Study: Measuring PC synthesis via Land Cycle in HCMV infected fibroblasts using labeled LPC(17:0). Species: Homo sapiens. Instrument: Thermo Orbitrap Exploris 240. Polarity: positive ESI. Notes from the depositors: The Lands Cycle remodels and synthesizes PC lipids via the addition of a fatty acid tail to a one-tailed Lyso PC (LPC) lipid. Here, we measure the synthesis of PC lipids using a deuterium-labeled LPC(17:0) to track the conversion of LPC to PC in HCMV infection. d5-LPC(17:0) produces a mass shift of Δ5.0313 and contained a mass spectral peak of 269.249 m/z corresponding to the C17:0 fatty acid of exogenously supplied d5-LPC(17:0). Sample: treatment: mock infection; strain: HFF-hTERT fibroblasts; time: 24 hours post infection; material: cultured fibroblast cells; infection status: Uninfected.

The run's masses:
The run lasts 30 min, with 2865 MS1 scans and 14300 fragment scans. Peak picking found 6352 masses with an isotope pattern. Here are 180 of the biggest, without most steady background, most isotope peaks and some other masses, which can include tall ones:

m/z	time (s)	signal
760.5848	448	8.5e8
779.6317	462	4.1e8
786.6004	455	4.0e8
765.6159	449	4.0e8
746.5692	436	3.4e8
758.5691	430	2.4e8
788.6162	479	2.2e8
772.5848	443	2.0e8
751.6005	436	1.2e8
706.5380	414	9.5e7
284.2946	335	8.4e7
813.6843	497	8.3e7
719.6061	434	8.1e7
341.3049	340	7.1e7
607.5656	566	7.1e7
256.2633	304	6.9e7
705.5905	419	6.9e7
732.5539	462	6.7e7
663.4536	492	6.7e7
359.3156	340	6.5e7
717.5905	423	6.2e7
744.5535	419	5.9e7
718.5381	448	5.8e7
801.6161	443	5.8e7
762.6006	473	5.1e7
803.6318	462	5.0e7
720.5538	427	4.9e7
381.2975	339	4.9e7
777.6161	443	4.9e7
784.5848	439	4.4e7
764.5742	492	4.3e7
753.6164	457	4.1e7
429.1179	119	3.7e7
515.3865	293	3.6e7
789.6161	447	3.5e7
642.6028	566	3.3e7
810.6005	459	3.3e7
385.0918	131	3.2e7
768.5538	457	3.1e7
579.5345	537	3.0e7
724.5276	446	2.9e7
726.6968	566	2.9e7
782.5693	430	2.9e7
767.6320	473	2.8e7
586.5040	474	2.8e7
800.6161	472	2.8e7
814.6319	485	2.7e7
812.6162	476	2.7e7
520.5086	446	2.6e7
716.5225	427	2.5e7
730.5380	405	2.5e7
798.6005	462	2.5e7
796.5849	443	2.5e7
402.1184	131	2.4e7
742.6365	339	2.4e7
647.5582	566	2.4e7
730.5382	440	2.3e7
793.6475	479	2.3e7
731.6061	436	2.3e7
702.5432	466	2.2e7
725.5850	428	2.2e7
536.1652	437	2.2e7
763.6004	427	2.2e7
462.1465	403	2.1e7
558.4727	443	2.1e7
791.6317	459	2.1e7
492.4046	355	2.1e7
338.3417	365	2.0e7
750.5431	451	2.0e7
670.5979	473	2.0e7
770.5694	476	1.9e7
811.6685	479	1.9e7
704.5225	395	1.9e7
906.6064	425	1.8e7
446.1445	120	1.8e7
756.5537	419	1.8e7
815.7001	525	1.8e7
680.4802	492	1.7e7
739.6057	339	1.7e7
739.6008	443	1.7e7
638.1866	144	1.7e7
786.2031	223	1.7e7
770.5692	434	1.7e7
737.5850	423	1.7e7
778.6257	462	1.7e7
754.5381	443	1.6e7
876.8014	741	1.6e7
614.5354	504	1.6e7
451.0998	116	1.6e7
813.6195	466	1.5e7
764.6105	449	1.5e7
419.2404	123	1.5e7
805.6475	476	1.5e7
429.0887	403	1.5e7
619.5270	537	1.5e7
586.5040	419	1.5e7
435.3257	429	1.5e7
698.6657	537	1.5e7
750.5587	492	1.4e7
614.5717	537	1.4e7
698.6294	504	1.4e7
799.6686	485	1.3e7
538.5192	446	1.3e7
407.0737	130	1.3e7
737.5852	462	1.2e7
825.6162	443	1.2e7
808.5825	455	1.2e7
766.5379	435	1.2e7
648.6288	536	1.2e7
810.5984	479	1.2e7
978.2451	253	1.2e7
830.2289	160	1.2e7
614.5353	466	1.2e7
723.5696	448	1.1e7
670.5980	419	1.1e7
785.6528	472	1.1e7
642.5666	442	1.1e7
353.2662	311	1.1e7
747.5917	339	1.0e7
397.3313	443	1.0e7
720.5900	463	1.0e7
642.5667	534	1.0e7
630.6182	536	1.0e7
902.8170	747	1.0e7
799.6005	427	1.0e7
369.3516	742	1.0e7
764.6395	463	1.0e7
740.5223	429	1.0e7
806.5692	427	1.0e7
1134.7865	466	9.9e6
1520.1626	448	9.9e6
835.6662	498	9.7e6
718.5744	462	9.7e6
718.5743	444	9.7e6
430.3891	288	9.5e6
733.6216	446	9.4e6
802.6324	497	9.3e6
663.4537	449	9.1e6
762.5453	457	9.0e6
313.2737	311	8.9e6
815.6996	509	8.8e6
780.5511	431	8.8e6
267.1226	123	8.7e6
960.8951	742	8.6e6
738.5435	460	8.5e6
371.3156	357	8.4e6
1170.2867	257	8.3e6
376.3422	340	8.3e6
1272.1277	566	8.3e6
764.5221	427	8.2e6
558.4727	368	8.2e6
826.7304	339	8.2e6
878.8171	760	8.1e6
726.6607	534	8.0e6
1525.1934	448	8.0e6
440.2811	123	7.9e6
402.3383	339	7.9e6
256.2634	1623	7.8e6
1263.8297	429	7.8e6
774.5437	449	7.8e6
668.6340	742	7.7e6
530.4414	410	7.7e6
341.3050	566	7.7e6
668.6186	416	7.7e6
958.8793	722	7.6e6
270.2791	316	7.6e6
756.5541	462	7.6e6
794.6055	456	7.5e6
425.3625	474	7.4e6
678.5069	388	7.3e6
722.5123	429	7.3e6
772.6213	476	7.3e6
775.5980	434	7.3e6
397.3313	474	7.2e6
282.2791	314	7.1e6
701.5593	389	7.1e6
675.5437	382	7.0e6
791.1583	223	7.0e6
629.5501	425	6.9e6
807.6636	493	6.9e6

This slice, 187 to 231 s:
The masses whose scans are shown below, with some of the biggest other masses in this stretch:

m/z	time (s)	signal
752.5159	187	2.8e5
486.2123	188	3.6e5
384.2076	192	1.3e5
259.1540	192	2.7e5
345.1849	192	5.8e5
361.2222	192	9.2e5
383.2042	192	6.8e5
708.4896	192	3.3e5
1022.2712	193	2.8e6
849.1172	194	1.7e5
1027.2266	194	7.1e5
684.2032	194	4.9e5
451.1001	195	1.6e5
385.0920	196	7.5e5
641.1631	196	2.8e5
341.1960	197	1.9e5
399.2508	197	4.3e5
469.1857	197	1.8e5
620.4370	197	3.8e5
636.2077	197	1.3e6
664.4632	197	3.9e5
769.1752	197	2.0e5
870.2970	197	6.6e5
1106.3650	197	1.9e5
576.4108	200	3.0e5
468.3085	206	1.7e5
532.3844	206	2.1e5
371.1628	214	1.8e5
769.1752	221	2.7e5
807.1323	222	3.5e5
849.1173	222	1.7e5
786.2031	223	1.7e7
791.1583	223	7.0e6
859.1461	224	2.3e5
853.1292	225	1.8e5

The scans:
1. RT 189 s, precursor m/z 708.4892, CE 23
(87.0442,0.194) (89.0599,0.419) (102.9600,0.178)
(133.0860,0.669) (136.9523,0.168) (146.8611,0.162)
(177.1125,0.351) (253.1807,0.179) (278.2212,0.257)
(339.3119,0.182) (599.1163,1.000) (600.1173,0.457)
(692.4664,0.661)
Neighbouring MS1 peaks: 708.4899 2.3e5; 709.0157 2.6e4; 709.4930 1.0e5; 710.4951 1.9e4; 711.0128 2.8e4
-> The ion is C36H70NO12+. This scan alone may not settle the call.

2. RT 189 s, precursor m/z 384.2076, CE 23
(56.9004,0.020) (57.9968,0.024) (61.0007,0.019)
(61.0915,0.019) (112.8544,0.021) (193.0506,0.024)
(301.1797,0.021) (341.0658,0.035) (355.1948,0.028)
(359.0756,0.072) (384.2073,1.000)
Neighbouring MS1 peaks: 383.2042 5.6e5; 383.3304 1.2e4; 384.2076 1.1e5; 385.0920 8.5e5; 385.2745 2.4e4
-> Ion formula probably C18H32NaO7+. The selected precursor is its M+1 isotope peak.

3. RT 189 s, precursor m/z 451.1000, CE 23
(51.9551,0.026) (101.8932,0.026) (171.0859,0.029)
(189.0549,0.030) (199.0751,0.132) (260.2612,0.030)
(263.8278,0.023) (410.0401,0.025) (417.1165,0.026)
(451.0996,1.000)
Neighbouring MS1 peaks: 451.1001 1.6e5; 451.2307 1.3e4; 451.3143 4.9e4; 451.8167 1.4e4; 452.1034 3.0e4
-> Formula candidates: C22H20NaO9+, score 0.17. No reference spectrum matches.

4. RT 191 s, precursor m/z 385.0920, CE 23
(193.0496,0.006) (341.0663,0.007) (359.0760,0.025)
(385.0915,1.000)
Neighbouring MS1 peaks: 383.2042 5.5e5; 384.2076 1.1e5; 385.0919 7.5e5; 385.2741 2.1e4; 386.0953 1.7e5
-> Tentatively O=C1OCCOC(=O)c2ccc(cc2)C(=O)OCCOC(=O)c2ccc1cc2 (C20H16O8, [M+H]+). Estimated probability 0.63.
Fragment ions: 385.0915: precursor; 359.0760: C18H15O8+ loss of C2H2; 341.0663: C18H13O7+ loss of C2H4O; 193.0496: C10H9O4+
Structure candidates for C20H16O8 [M+H]+, most likely first: O=C1OCCOC(=O)c2ccc(cc2)C(=O)OCCOC(=O)c2ccc1cc2: 0.63; O=C1OCCOC(=O)c2cccc(c2)C(=O)OCCOC(=O)c2cccc1c2: 0.05; something else: 0.32

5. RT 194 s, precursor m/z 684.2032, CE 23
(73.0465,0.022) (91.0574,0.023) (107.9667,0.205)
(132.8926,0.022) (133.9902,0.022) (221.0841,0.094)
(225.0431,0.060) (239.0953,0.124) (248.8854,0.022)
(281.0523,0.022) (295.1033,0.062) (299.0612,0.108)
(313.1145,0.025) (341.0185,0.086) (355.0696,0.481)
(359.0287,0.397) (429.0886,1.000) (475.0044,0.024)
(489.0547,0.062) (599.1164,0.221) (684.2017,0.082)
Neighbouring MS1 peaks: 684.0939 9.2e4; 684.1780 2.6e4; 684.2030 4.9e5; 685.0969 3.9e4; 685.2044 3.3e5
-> Likely siloxane background ion. Estimated probability 0.95.

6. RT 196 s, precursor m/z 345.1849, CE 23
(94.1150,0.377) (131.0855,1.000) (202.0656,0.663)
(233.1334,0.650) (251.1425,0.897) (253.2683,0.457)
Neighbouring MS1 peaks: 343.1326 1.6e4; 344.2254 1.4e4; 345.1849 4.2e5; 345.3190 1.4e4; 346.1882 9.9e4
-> Ion formula probably C24H25O2+.

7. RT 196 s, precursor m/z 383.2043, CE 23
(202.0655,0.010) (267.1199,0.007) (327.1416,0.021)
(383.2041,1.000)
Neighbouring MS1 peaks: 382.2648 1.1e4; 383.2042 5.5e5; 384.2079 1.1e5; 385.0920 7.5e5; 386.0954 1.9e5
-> C18H32O7, seen as [M+Na]+; assigned to Tributyl citrate, CCCCOC(=O)CC(O)(CC(=O)OCCCC)C(=O)OCCCC. Estimated probability 0.95.
Fragment ions: 383.2041: precursor; 327.1416: C14H24NaO7+ loss of C4H8; 267.1199: C12H20NaO5+
Structure candidates for C18H32O7 [M+Na]+, most likely first: Tributyl citrate, CCCCOC(=O)CC(O)(CC(=O)OCCCC)C(=O)OCCCC: 0.95; something else: 0.05

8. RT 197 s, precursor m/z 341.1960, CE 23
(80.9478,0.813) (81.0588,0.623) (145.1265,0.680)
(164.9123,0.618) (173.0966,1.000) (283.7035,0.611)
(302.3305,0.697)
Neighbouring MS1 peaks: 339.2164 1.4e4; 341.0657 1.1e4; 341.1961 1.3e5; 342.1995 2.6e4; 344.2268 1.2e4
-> Ion formula probably C18H29O6+. Another ion of the same compound would help confirm this.

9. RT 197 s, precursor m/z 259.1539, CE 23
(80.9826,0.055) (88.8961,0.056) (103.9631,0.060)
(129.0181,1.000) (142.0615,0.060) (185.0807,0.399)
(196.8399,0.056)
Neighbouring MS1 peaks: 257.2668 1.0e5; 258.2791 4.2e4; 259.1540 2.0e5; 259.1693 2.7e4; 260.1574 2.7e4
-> Likely formula C13H22O5 ([M+H]+, ion C13H23O5+). Estimated probability 0.91.
Fragment ions: 185.0807: C9H13O4+ loss of C4H10O; 129.0181: C5H5O4+
Structure candidates for C13H22O5 [M+H]+, most likely first: dibutyl 3-oxopentanedioate, CCCCOC(=O)CC(=O)CC(=O)OCCCC: 0.08; dibutyl 2-acetylpropanedioate, CCCCOC(=O)C(C(C)=O)C(=O)OCCCC: 0.04; something else: 0.88

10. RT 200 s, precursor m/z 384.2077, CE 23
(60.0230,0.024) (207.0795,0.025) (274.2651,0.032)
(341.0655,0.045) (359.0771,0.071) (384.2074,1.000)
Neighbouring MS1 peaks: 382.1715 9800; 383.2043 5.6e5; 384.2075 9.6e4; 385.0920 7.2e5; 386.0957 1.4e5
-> Ion formula probably C18H32NaO7+. The selected precursor is its M+1 isotope peak.

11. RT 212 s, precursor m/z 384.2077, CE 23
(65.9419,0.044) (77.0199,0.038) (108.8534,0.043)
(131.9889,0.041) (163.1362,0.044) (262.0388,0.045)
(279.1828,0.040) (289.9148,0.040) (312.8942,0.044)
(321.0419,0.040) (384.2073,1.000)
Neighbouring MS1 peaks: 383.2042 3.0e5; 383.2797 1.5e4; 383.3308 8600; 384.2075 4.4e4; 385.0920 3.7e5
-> Ion formula probably C18H32NaO7+. The selected precursor is its M+1 isotope peak.

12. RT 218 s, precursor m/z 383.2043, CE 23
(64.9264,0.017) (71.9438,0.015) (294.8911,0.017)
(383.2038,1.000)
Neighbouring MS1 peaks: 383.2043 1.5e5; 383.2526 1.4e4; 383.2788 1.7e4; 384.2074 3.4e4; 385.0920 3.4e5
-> Ion formula probably C18H32NaO7+. This scan alone may not settle the call.

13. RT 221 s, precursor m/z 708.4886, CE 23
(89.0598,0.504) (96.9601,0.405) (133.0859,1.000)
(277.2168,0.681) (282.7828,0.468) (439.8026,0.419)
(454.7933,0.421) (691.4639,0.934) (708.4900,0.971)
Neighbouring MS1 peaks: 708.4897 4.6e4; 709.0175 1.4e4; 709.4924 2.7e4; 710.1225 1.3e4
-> Likely formula C36H66O12 ([M+NH4]+, ion C36H70NO12+). This scan alone may not settle the call. Estimated probability 0.90.
Fragment ions: 708.4900: precursor; 691.4639: C36H67O12+ loss of NH3; 277.2168: C18H29O2+; 133.0859: C6H13O3+; 89.0598: C4H9O2+
Structure candidates for C36H66O12 [M+NH4]+, most likely first: CCCCCCCCc1ccc(OCCOCCOCCOCCOCCOCCOCCOCCOCCOCCOCCO)cc1: 0.34; Octoxynol-11, CC(C)(C)CC(C)(C)c1ccc(OCCOCCOCCOCCOCCOCCOCCOCCOCCOCCOCCO)cc1: 0.29; something else: 0.37

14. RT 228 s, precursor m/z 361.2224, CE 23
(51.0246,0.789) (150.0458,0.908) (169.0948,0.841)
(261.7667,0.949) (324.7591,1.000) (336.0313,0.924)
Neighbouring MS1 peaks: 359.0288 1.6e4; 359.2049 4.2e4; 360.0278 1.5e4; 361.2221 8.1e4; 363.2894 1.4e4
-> This mass peaks at the same time as that of scan 7, and together they fit one molecule, C18H32O7, as [M+Na]+ there and [M+H]+ here. The ion is then C18H33O7+.

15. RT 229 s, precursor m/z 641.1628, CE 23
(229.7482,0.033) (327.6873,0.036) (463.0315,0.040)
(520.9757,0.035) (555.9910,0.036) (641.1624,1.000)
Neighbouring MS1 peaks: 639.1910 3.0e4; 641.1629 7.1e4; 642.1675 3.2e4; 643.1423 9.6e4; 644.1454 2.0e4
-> Ion formula probably C33H30NaO12+. Another ion of the same compound would help confirm this.

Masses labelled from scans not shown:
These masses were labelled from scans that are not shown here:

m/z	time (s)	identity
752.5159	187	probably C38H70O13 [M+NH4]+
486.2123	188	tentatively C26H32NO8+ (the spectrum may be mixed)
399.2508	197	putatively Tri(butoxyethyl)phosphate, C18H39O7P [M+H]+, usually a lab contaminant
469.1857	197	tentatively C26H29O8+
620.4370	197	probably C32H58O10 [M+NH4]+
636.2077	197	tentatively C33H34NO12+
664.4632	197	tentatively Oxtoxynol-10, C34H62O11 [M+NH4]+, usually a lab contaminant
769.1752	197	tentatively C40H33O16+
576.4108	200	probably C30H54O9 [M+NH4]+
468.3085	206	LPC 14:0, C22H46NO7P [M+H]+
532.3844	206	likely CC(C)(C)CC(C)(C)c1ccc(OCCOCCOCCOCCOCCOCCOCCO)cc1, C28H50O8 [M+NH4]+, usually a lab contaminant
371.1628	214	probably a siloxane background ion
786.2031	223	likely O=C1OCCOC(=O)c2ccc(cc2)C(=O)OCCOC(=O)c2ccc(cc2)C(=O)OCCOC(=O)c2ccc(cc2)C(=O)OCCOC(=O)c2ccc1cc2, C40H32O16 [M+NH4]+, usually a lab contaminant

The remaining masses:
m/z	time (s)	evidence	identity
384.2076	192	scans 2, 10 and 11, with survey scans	probably an isotope peak of 383.2042
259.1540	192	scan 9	probably C13H22O5 [M+H]+
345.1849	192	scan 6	tentatively C24H25O2+
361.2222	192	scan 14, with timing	probably [M+H]+ of the molecule that gives 383.2042 (Tributyl citrate), usually a lab contaminant
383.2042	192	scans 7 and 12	Tributyl citrate, C18H32O7 [M+Na]+, usually a lab contaminant
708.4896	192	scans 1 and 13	probably C36H66O12 [M+NH4]+
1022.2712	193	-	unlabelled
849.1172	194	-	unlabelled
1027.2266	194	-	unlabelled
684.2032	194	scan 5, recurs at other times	probably a siloxane background ion (perhaps background, or a peak's tail)
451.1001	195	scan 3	unlabelled
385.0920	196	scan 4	tentatively O=C1OCCOC(=O)c2ccc(cc2)C(=O)OCCOC(=O)c2ccc1cc2, C20H16O8 [M+H]+, usually a lab contaminant
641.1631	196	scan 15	tentatively C33H30NaO12+
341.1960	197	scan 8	tentatively C18H29O6+
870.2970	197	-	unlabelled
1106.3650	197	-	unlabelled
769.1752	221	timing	probably [M+H]+ of the molecule that gives 786.2031 (C40H32O16), usually a lab contaminant
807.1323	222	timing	probably [M+K]+ of the molecule that gives 786.2031 (C40H32O16), usually a lab contaminant
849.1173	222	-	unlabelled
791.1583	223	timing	probably [M+Na]+ of the molecule that gives 786.2031 (C40H32O16), usually a lab contaminant
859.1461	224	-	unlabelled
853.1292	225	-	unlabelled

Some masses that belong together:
- At 192 s, 2 masses probably come from one molecule, Tributyl citrate (C18H32O7), usually a lab contaminant: 383.2042 [M+Na]+ and 361.2222 [M+H]+.
- At 223 s, 4 masses probably come from one molecule, likely O=C1OCCOC(=O)c2ccc(cc2)C(=O)OCCOC(=O)c2ccc(cc2)C(=O)OCCOC(=O)c2ccc(cc2)C(=O)OCCOC(=O)c2ccc1cc2 (C40H32O16), usually a lab contaminant: 786.2031 [M+NH4]+, 769.1752 [M+H]+, 791.1583 [M+Na]+ and 807.1323 [M+K]+.